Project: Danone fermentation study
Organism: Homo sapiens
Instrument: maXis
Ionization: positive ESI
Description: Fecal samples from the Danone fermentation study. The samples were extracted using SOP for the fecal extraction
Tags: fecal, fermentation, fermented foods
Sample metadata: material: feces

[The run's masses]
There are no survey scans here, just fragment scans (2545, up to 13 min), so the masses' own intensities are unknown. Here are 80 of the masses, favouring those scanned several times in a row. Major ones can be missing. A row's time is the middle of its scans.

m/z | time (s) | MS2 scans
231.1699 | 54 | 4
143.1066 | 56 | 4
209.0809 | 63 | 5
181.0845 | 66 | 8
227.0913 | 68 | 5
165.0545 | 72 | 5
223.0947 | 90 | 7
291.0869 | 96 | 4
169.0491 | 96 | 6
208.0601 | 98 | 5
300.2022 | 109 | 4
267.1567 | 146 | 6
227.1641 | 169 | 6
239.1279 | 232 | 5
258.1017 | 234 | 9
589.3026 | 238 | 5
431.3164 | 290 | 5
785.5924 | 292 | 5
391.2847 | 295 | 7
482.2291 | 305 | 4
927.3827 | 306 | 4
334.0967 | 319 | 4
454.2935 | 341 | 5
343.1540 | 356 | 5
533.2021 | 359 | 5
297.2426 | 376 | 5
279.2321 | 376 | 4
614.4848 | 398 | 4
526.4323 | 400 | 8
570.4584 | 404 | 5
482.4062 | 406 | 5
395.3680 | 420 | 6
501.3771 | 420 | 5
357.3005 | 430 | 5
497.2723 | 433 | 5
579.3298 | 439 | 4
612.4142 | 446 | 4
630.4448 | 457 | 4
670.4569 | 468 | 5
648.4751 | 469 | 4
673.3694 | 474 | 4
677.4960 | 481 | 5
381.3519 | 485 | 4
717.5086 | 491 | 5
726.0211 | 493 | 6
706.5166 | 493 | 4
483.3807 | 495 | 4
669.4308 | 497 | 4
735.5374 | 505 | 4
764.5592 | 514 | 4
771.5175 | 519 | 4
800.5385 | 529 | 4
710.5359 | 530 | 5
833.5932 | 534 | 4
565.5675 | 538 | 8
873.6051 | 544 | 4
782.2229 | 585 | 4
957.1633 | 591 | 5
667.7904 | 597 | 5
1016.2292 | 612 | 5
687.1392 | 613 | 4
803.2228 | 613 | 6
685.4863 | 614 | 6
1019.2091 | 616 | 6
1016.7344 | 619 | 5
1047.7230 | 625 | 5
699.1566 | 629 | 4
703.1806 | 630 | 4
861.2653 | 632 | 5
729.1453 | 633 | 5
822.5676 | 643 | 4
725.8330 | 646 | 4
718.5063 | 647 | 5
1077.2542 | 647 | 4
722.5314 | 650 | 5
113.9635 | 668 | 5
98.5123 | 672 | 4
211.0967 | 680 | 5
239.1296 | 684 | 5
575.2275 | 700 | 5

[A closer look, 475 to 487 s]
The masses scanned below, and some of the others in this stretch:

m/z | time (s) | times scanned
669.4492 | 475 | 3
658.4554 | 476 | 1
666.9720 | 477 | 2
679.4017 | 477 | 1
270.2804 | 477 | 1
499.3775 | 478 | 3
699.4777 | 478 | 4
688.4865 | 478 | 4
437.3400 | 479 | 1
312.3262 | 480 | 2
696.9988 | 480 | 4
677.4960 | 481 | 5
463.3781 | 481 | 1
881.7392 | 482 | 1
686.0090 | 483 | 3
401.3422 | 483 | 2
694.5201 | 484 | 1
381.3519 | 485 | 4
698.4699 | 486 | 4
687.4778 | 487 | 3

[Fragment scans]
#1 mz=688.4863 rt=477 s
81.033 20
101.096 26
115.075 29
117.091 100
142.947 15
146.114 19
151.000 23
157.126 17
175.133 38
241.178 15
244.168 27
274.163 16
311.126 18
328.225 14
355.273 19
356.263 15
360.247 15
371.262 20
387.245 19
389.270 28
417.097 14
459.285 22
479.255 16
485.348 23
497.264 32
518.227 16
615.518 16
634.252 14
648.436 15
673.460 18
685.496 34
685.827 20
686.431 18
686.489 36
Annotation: Small ions: 117.091 C6H13O2+, 101.096 C6H13O+.

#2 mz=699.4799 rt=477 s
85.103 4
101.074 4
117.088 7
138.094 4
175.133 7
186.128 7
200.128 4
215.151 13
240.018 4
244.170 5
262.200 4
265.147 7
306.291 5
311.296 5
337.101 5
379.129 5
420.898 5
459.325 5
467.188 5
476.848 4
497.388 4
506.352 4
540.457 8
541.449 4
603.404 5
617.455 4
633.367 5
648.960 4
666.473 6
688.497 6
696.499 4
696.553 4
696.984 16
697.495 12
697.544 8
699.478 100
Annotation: Best ion formula, uncertain: C40H68NaO8+. This ion alone may not settle the call.

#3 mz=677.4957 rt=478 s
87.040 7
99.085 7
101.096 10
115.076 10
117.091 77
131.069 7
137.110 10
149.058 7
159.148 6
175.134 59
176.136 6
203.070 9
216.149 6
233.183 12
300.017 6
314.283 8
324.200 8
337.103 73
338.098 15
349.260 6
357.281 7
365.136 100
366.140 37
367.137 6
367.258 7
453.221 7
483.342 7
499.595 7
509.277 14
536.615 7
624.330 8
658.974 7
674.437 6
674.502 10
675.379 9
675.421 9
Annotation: Small ions: 117.091 C6H13O2+, 101.096 C6H13O+.

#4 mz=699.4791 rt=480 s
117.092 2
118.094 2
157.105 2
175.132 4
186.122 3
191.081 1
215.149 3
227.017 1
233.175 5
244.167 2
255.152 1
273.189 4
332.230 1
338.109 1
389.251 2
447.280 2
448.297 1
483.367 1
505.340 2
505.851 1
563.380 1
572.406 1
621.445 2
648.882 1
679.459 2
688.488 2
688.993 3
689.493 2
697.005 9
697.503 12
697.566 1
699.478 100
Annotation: Best ion formula, uncertain: C40H68NaO8+. This ion alone may not settle the call.

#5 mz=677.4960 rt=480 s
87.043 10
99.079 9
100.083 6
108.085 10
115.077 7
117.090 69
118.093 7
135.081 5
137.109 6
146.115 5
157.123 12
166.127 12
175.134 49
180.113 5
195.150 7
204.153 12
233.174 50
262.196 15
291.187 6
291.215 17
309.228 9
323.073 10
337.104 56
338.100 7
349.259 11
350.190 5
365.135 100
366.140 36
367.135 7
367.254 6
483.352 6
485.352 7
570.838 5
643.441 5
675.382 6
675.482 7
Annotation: Best ion formula, uncertain: C40H69O8+. A better scan would help confirm this.

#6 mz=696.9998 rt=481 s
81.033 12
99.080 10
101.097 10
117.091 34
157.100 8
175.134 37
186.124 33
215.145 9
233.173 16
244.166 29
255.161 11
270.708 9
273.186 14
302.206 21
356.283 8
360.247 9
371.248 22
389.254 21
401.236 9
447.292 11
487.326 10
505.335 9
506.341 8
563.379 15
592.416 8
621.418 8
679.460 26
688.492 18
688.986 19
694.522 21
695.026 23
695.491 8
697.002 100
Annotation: Small ions: 117.091 C6H13O2+, 101.097 C6H13O+, 99.080 C6H11O+.

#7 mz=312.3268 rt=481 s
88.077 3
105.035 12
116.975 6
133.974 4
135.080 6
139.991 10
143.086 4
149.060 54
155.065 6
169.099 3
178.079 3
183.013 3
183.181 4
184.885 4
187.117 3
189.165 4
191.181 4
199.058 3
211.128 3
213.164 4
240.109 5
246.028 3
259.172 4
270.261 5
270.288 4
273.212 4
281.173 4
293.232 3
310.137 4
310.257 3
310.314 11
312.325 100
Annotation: Ion formula C20H42NO+; adduct and structure open. A better scan would help confirm this.

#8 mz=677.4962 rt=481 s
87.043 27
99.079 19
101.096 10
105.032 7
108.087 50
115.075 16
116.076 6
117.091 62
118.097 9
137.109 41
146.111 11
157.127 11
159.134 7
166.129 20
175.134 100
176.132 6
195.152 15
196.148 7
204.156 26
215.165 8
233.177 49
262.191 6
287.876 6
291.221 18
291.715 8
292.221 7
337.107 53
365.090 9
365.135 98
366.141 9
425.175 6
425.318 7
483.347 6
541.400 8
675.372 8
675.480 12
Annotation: Best ion formula, uncertain: C40H69O8+. A better scan would help confirm this.

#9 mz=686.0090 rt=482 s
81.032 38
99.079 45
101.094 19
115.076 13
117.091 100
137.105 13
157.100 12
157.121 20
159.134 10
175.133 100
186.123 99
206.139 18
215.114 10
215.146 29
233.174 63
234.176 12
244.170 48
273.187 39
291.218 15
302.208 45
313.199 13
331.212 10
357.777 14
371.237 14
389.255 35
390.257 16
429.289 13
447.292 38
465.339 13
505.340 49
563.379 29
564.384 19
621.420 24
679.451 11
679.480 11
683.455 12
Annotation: Small ions: 117.091 C6H13O2+, 115.076 C6H11O2+.

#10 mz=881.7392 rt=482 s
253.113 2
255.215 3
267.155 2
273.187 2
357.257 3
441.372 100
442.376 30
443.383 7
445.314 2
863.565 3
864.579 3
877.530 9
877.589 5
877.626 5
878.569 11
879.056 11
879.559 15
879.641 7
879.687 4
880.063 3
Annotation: Best ion formula, uncertain: C60H97O4+. A better scan would help confirm this.
Peak formulas, by exact mass:
- 441.372 C30H49O2+

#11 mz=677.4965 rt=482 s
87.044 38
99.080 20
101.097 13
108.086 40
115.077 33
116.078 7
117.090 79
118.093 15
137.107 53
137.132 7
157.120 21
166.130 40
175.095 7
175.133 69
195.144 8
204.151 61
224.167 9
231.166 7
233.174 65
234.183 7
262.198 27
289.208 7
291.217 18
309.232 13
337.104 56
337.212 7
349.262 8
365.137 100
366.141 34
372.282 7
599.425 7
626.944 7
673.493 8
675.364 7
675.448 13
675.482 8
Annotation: Best ion formula, uncertain: C40H69O8+. A better scan would help confirm this.

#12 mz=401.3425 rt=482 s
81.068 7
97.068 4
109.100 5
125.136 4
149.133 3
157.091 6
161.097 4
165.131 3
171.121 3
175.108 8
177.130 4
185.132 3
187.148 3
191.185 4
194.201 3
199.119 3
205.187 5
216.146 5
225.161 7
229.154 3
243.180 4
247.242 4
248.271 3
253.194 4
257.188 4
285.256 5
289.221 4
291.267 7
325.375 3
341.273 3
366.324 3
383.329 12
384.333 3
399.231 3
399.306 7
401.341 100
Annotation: Best ion formula, uncertain: C27H45O2+.

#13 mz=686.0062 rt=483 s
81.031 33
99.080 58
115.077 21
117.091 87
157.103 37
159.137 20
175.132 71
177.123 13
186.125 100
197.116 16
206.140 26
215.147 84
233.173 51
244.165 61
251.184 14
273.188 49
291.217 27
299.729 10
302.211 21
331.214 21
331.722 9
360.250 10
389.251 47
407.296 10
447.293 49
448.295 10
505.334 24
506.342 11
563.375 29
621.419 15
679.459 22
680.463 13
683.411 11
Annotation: Small ions: 117.091 C6H13O2+, 99.080 C6H11O+.

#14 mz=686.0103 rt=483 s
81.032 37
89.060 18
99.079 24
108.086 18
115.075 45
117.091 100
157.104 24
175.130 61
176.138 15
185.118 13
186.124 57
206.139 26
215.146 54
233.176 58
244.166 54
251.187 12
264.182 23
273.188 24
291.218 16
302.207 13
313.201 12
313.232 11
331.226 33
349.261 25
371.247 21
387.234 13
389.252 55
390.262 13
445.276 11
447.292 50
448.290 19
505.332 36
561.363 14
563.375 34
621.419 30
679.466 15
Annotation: Small ions: 117.091 C6H13O2+, 115.075 C6H11O2+, 89.060 C4H9O2+. Often a marker: 89.060 (polyethylene glycol unit); isomers are possible.

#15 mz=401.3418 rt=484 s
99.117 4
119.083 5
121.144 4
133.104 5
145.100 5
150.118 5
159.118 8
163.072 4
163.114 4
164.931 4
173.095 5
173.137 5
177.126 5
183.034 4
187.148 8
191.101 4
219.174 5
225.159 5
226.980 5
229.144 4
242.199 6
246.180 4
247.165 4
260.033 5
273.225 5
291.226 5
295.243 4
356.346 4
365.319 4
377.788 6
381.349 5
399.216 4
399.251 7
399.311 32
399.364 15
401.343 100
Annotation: Ion formula C27H45O2+; adduct and structure open.

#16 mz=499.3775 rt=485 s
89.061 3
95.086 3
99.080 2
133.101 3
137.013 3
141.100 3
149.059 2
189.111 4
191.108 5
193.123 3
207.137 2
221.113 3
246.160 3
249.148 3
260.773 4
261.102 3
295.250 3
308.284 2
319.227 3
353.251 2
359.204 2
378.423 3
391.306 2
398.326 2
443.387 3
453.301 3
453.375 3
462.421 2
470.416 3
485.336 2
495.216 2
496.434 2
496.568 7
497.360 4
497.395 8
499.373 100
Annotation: Small ions: 133.101 C10H13+, 99.080 C6H11O+, 95.086 C7H11+.

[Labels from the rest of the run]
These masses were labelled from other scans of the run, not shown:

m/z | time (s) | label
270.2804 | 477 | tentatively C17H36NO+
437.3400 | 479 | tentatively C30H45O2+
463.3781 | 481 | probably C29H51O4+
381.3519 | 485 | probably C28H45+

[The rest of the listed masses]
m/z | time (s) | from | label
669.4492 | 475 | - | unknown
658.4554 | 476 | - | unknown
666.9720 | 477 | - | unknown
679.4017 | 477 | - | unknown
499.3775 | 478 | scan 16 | unknown
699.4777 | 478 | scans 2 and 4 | tentatively C40H68NaO8+
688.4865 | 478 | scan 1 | unknown
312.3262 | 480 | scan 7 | probably C20H42NO+
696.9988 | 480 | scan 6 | unknown
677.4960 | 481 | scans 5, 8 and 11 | tentatively C40H69O8+
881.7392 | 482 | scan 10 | tentatively C60H97O4+
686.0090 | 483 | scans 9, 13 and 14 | unknown
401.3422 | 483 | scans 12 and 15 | tentatively C27H45O2+
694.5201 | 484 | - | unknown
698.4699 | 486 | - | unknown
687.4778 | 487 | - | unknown